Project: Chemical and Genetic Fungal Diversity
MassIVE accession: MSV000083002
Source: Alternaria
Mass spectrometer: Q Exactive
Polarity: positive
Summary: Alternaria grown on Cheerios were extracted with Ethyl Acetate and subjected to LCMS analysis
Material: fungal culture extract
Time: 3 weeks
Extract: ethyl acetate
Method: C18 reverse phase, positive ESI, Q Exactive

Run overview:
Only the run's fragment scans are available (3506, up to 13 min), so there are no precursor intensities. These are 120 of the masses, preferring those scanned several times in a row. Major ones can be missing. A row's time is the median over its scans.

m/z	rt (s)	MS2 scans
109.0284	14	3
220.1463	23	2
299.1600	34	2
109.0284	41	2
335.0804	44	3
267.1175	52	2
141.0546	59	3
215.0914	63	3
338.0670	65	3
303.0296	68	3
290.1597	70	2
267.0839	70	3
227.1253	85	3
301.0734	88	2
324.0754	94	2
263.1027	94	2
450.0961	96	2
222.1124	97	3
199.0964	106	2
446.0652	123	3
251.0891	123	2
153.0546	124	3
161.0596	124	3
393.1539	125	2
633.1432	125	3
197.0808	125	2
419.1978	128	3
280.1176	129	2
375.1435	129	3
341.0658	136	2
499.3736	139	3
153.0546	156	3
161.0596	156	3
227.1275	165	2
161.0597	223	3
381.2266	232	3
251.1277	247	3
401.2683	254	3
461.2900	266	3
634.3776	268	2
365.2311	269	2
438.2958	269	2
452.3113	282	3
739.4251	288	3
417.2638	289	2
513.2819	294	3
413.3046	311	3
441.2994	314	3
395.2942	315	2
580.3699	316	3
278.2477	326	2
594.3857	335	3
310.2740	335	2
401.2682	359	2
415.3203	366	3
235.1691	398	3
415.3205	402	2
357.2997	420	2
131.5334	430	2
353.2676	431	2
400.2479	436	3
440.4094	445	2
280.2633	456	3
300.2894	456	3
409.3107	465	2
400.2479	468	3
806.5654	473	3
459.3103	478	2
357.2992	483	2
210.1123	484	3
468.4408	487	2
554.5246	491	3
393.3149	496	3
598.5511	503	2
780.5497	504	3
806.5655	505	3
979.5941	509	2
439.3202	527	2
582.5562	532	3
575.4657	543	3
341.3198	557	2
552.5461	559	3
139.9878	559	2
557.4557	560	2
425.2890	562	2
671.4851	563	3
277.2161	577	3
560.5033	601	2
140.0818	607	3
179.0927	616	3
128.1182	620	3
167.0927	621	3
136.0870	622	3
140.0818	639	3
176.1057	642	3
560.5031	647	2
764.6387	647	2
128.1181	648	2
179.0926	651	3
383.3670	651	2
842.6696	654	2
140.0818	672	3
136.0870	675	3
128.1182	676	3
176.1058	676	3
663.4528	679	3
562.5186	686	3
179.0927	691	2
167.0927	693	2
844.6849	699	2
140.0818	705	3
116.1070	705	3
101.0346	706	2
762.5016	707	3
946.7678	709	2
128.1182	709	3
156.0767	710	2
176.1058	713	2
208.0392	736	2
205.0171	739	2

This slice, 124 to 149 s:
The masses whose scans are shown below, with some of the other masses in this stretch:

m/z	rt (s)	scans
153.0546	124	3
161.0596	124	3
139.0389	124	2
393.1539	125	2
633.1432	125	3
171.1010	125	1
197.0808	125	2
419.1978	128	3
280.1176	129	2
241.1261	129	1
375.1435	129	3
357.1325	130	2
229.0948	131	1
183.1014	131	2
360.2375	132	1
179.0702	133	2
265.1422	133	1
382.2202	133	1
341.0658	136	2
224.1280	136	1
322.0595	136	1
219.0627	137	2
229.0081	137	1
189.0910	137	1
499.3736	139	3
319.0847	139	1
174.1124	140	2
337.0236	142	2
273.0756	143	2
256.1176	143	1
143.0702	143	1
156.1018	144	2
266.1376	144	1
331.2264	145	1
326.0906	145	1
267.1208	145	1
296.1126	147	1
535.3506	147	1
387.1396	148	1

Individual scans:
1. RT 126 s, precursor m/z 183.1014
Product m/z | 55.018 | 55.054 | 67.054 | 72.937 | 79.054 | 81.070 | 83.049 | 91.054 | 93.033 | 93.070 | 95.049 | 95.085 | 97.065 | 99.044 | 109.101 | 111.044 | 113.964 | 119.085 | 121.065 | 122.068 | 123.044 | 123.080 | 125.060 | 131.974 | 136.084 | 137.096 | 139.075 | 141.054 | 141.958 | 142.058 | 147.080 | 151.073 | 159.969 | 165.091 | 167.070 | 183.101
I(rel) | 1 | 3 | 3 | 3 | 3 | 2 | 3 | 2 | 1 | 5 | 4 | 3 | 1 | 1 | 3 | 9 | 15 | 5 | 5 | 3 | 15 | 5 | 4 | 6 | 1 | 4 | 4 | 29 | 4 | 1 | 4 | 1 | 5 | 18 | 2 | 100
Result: Ion formula C10H15O3+; adduct and structure open. Estimated probability 1.00.
Annotated peaks:
55.018 C3H3O+
55.054 C4H7+
67.054 C5H7+
79.054 C6H7+
81.070 C6H9+
83.049 C5H7O+
91.054 C7H7+
93.033 C6H5O+
93.070 C7H9+
95.049 C6H7O+
95.085 C7H11+
97.065 C6H9O+
109.101 C8H13+
111.044 C6H7O2+
119.085 C9H11+
121.065 C8H9O+
123.044 C7H7O2+
123.080 C8H11O+
125.060 C7H9O2+
137.096 C9H13O+
139.075 C8H11O2+
141.054 C7H9O3+
147.080 C10H11O+
165.091 C10H13O2+
167.070 C9H11O3+
183.101 C10H15O3+ precursor

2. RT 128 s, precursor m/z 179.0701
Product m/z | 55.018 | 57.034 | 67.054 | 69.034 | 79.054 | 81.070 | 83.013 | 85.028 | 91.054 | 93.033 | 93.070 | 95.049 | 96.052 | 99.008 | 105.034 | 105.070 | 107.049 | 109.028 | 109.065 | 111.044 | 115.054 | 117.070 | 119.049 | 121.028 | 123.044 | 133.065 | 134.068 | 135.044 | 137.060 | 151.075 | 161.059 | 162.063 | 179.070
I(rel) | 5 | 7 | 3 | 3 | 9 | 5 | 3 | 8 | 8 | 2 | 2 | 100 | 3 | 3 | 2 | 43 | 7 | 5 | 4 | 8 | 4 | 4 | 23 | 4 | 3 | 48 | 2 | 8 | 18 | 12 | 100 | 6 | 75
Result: Ion formula C10H11O3+; adduct and structure open. Estimated probability 1.00.
Annotated peaks:
55.018 C3H3O+
57.034 C3H5O+
79.054 C6H7+
81.070 C6H9+
85.028 C4H5O2+
91.054 C7H7+
95.049 C6H7O+
105.070 C8H9+
107.049 C7H7O+
109.028 C6H5O2+
111.044 C6H7O2+
115.054 C9H7+
117.070 C9H9+
119.049 C8H7O+
133.065 C9H9O+
135.044 C8H7O2+
137.060 C8H9O2+
151.075 C9H11O2+
161.059 C10H9O2+
179.070 C10H11O3+ precursor

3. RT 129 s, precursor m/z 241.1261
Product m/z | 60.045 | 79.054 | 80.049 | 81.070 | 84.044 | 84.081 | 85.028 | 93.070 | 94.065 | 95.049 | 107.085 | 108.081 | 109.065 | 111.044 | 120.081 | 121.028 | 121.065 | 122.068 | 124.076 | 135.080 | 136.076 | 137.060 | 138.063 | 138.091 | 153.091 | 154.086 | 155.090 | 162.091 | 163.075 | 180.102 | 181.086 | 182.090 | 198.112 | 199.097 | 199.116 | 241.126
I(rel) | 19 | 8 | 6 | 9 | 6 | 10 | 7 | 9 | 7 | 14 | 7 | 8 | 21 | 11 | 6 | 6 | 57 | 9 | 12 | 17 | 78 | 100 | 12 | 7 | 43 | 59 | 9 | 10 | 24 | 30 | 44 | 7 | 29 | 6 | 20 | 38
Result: Ion formula C12H18NO4+; adduct and structure open. The selected precursor is its M+1 isotope peak. Estimated probability 0.92.

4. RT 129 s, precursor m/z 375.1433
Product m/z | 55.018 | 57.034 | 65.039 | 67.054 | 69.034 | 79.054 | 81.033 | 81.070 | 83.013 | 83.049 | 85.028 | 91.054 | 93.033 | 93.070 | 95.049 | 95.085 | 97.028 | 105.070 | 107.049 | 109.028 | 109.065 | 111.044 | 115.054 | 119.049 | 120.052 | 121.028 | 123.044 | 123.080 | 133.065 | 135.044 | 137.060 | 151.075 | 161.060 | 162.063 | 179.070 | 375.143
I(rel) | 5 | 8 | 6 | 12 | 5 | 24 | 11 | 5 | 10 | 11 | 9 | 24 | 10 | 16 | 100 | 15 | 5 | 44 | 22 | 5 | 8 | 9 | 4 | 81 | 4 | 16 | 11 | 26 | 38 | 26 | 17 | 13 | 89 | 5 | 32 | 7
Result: Tentative composition C20H23O7+. Estimated probability 0.81.
Annotated peaks:
55.018 C3H3O+
57.034 C3H5O+
65.039 C5H5+
67.054 C5H7+
69.034 C4H5O+
79.054 C6H7+
81.033 C5H5O+
81.070 C6H9+
83.013 C4H3O2+
83.049 C5H7O+
85.028 C4H5O2+
91.054 C7H7+
93.033 C6H5O+
93.070 C7H9+
95.049 C6H7O+
95.085 C7H11+
97.028 C5H5O2+
105.070 C8H9+
107.049 C7H7O+
109.028 C6H5O2+
109.065 C7H9O+
111.044 C6H7O2+
115.054 C9H7+
119.049 C8H7O+
121.028 C7H5O2+
123.044 C7H7O2+
123.080 C8H11O+
133.065 C9H9O+
135.044 C8H7O2+
137.060 C8H9O2+
151.075 C9H11O2+
161.060 C10H9O2+
179.070 C10H11O3+
375.143 C20H23O7+ precursor

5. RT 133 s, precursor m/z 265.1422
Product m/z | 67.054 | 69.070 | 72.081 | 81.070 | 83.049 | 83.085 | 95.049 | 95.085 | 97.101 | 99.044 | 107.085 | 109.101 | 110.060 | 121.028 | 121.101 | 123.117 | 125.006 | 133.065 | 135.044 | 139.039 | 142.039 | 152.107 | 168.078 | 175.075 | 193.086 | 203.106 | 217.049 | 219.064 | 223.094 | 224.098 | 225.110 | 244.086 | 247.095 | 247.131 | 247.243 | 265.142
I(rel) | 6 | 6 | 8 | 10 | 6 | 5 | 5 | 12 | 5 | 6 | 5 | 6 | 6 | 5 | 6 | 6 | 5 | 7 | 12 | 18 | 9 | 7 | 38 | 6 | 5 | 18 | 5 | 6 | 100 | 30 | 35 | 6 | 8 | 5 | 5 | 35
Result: Tentative composition C15H21O4+. This scan alone may not settle the call.

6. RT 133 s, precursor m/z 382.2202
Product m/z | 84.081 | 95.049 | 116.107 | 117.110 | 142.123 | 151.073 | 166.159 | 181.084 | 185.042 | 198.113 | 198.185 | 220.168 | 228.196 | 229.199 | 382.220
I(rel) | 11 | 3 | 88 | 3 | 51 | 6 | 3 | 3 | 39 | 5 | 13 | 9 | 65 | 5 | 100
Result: Likely formula C18H33NO6 ([M+Na]+, ion C18H33NNaO6+). This ion alone may not settle the call. Estimated probability 0.88.
Annotated peaks:
84.081 C5H10N+
116.107 C6H14NO+
142.123 C8H16NO+
151.073 C7H12NaO2+
185.042 C6H10NaO5+
198.113 C10H16NO3+
198.185 C12H24NO+
220.168 C12H23NNaO+
228.196 C13H26NO2+
382.220 C18H33NNaO6+ precursor

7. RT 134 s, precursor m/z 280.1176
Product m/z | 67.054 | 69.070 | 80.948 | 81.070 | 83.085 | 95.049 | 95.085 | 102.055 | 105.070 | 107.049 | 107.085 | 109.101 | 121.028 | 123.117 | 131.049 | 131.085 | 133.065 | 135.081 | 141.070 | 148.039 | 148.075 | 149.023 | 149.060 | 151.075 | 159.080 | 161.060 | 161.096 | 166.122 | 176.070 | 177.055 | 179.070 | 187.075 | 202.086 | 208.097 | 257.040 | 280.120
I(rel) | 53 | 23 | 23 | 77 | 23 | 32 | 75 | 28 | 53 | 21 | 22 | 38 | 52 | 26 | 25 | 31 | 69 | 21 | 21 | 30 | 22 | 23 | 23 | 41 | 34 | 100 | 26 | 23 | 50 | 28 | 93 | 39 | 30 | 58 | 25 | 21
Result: Tentative composition C14H18NO5+. Estimated probability 0.64.
Candidates for C14H17NO5 [M+H]+, with the chance of each:
C=C1C(O)C2(C(=O)N1OC)C(=CCC)C=CC(=O)C2O (0.20)
something else (0.80)
Annotated peaks:
67.054 C5H7+
69.070 C5H9+
81.070 C6H9+
83.085 C6H11+
95.049 C6H7O+
95.085 C7H11+
102.055 C4H8NO2+
105.070 C8H9+
107.049 C7H7O+
107.085 C8H11+
109.101 C8H13+
121.028 C7H5O2+
123.117 C9H15+
131.049 C9H7O+
131.085 C10H11+
133.065 C9H9O+
135.081 C9H11O+
141.070 C11H9+
148.039 C8H6NO2+
148.075 C9H10NO+
149.023 C8H5O3+
149.060 C9H9O2+
151.075 C9H11O2+
159.080 C11H11O+
161.060 C10H9O2+
161.096 C11H13O+
166.122 C10H16NO+
176.070 C10H10NO2+
177.055 C10H9O3+
179.070 C10H11O3+
187.075 C12H11O2+
202.086 C12H12NO2+
208.097 C11H14NO3+
280.120 C14H18NO5+ precursor

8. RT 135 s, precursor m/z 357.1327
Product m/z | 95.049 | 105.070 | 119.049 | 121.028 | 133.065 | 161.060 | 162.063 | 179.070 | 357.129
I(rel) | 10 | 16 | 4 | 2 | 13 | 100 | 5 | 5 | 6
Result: Ion formula C20H21O6+; adduct and structure open. Estimated probability 1.00.
Annotated peaks:
95.049 C6H7O+
105.070 C8H9+
119.049 C8H7O+
133.065 C9H9O+
161.060 C10H9O2+
179.070 C10H11O3+
357.129 C20H21O6+ precursor

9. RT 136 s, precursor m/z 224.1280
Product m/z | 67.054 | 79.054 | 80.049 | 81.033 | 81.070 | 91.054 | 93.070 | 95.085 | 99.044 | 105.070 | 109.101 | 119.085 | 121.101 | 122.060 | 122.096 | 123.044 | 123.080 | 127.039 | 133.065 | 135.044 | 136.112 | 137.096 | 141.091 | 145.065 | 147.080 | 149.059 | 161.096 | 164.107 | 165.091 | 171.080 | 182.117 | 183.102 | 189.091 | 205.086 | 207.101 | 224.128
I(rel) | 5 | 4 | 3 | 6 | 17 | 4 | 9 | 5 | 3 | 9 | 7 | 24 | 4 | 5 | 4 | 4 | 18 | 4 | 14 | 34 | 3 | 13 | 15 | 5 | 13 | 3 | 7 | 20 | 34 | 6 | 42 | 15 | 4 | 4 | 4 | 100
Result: Ion formula C12H18NO3+; adduct and structure open. Estimated probability 0.99.
Annotated peaks:
67.054 C5H7+
79.054 C6H7+
80.049 C5H6N+
81.033 C5H5O+
81.070 C6H9+
91.054 C7H7+
93.070 C7H9+
95.085 C7H11+
99.044 C5H7O2+
105.070 C8H9+
109.101 C8H13+
119.085 C9H11+
122.060 C7H8NO+
122.096 C8H12N+
123.044 C7H7O2+
123.080 C8H11O+
127.039 C6H7O3+
133.065 C9H9O+
135.044 C8H7O2+
136.112 C9H14N+
137.096 C9H13O+
141.091 C8H13O2+
145.065 C10H9O+
147.080 C10H11O+
149.059 C9H9O2+
161.096 C11H13O+
164.107 C10H14NO+
165.091 C10H13O2+
171.080 C12H11O+
182.117 C10H16NO2+
183.102 C10H15O3+
189.091 C12H13O2+
207.101 C12H15O3+
224.128 C12H18NO3+ precursor

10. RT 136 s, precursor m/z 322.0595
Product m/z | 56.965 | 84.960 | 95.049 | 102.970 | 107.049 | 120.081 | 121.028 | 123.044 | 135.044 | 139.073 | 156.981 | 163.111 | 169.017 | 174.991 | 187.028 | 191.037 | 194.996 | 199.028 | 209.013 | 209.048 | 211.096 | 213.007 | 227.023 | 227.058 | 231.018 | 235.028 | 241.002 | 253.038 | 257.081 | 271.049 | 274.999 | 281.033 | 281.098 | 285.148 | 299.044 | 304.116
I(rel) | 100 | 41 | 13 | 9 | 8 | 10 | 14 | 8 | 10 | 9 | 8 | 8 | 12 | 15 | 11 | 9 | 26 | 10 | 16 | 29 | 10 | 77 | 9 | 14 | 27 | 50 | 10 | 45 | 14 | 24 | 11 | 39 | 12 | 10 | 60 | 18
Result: Reads as calcium adduct ion (CaC13H16NO6+). Estimated probability 0.72.

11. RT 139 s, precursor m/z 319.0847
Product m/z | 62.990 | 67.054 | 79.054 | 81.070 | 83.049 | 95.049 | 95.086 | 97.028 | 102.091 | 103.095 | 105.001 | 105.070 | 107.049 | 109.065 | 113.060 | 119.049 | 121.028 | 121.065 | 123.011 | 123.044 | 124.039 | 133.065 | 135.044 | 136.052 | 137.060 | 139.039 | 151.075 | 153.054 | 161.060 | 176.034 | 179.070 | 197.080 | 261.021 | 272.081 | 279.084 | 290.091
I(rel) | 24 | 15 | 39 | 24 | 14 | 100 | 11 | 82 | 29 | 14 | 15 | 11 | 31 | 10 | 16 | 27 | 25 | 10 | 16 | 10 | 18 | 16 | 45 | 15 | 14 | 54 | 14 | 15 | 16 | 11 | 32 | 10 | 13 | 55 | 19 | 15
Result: Tentative composition C13H19O7S+. Estimated probability 0.63.
Annotated peaks:
62.990 CH3OS+
67.054 C5H7+
79.054 C6H7+
81.070 C6H9+
83.049 C5H7O+
95.049 C6H7O+
95.086 C7H11+
97.028 C5H5O2+
105.001 C3H5O2S+
105.070 C8H9+
107.049 C7H7O+
109.065 C7H9O+
113.060 C6H9O2+
119.049 C8H7O+
121.028 C7H5O2+
121.065 C8H9O+
123.011 C3H7O3S+
123.044 C7H7O2+
133.065 C9H9O+
135.044 C8H7O2+
136.052 C8H8O2+•
137.060 C8H9O2+
139.039 C7H7O3+
151.075 C9H11O2+
153.054 C8H9O3+
161.060 C10H9O2+
179.070 C10H11O3+
197.080 C10H13O4+

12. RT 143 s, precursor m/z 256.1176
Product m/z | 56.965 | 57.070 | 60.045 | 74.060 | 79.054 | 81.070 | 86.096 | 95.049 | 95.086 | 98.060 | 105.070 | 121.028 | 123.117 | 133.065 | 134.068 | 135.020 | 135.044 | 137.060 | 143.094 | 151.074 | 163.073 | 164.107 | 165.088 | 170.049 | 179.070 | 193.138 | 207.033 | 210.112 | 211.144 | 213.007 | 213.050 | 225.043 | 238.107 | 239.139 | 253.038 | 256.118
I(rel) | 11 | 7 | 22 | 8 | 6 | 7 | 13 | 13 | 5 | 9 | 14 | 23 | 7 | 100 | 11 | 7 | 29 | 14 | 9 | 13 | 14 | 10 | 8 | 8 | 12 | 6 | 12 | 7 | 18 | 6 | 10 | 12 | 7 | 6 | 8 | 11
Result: Tentative composition C12H18NO5+. Estimated probability 0.63.
Annotated peaks:
57.070 C4H9+
60.045 C2H6NO+
74.060 C3H8NO+
79.054 C6H7+
81.070 C6H9+
86.096 C5H12N+
95.049 C6H7O+
95.086 C7H11+
98.060 C5H8NO+
105.070 C8H9+
121.028 C7H5O2+
123.117 C9H15+
133.065 C9H9O+
135.044 C8H7O2+
137.060 C8H9O2+
164.107 C10H14NO+
179.070 C10H11O3+
210.112 C11H16NO3+
238.107 C12H16NO4+
256.118 C12H18NO5+ precursor

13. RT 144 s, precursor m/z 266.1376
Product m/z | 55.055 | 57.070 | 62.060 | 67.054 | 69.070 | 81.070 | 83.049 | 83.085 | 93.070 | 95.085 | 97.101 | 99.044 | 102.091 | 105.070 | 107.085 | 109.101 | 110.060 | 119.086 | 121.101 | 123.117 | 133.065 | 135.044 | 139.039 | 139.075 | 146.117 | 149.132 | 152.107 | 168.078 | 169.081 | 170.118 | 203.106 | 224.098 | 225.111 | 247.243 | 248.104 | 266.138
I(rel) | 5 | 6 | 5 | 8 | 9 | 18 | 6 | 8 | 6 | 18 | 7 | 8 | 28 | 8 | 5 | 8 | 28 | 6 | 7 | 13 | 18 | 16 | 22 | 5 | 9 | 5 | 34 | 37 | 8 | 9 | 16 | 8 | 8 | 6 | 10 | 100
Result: Tentative composition C14H20NO4+. Estimated probability 0.76.
Annotated peaks:
55.055 C4H7+
57.070 C4H9+
67.054 C5H7+
69.070 C5H9+
81.070 C6H9+
83.049 C5H7O+
83.085 C6H11+
93.070 C7H9+
95.085 C7H11+
97.101 C7H13+
99.044 C5H7O2+
105.070 C8H9+
107.085 C8H11+
109.101 C8H13+
119.086 C9H11+
123.117 C9H15+
133.065 C9H9O+
135.044 C8H7O2+
139.039 C7H7O3+
139.075 C8H11O2+
149.132 C11H17+
152.107 C9H14NO+
168.078 C9H12O3+•
170.118 C9H16NO2+
203.106 C13H15O2+
248.104 C14H16O4+•
266.138 C14H20NO4+ precursor

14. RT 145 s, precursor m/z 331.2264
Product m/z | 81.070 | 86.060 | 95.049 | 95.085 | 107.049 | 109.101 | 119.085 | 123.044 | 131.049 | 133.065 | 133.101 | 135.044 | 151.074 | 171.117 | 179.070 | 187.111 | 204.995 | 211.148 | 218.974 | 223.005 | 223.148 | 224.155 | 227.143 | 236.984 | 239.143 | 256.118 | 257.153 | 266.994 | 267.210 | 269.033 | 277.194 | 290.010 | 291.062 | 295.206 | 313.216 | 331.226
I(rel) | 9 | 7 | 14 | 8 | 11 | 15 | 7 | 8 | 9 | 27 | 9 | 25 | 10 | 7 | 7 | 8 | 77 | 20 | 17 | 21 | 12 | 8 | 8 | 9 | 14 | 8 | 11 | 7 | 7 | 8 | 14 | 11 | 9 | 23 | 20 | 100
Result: Ion formula C21H31O3+; adduct and structure open. Estimated probability 0.96.
Candidates, with the chance of each:
Bezisterim, C#CC1(O)CCC2C3C(O)C=C4CC(O)CCC4(C)C3CCC21C as [M+H]+ (0.33)
Alfadolone, CC12CC(=O)C3C(CCC4CC(O)CCC43C)C1CCC2C(=O)CO as [M+H-H2O]+ (0.03)
something else (0.64)
Annotated peaks:
81.070 C6H9+
95.049 C6H7O+
95.085 C7H11+
107.049 C7H7O+
109.101 C8H13+
119.085 C9H11+
123.044 C7H7O2+
131.049 C9H7O+
133.065 C9H9O+
133.101 C10H13+
135.044 C8H7O2+
171.117 C13H15+
179.070 C10H11O3+
187.111 C13H15O+
211.148 C16H19+
224.155 C17H20+•
227.143 C16H19O+
257.153 C17H21O2+
267.210 C20H27+
277.194 C21H25+
295.206 C21H27O+
313.216 C21H29O2+
331.226 C21H31O3+ precursor

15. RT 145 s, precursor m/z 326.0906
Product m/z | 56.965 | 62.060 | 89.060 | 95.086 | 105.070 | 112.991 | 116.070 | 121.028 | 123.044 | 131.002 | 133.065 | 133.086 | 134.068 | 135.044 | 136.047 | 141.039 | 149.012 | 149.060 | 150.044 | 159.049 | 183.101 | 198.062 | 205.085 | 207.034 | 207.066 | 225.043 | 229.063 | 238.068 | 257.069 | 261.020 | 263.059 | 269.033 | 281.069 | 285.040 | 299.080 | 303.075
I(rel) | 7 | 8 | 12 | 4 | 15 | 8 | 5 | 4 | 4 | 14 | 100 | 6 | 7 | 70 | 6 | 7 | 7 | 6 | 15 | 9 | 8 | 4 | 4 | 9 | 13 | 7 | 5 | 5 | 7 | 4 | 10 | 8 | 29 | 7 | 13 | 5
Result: Precursor loses HCN to 299.080, CH3NO to 281.069. Fragments with one fitting formula: 133.086 C6H13O3+, 116.070 C5H10NO2+, 105.070 C8H9+, 89.060 C4H9O2+, 62.060 C2H8NO+.

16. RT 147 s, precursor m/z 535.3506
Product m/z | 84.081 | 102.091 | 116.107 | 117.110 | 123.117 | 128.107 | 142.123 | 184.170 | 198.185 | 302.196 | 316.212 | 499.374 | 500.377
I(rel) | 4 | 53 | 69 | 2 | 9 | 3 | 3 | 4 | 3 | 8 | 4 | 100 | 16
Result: Precursor loses HCl to 499.374. Fragments with one fitting formula: 123.117 C9H15+, 116.107 C6H14NO+, 102.091 C5H12NO+.

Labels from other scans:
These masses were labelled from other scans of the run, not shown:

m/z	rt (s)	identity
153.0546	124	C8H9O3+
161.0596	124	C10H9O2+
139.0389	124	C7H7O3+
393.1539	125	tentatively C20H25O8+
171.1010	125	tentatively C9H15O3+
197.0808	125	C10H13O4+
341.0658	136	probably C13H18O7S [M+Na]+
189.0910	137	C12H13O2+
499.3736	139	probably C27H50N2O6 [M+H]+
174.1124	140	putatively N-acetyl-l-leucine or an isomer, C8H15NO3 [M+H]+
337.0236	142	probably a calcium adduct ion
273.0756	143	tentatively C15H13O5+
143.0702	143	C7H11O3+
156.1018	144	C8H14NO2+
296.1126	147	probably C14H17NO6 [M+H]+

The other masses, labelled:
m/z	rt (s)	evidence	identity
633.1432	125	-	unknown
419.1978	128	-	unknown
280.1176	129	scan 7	tentatively C14H18NO5+
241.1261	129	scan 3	perhaps an isotope peak of C12H18NO4+
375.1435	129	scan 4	tentatively C20H23O7+
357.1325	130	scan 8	C20H21O6+
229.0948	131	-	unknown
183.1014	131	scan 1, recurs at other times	C10H15O3+ (perhaps background, or a peak's tail)
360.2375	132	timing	probably [M+H]+ of the molecule that gives 382.2202 (C18H33NO6)
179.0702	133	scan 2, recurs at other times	C10H11O3+ (perhaps background, or a peak's tail)
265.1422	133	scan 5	tentatively C15H21O4+
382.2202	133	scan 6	probably C18H33NO6 [M+Na]+
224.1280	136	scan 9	C12H18NO3+
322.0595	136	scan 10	probably a calcium adduct ion
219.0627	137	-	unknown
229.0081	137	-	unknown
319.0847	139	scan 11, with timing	probably [M+H]+ of the molecule that gives 341.0658 (C13H18O7S)
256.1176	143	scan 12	tentatively C12H18NO5+
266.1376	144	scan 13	tentatively C14H20NO4+
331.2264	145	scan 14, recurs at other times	C21H31O3+ (perhaps background, or a peak's tail)
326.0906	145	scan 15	unknown
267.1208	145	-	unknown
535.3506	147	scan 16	unknown
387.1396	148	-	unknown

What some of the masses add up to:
- At 133 s, 2 masses probably come from one molecule, C18H33NO6: 382.2202 [M+Na]+ and 360.2375 [M+H]+.
- At 136 s, 2 masses probably come from one molecule, C13H18O7S: 341.0658 [M+Na]+ and 319.0847 [M+H]+.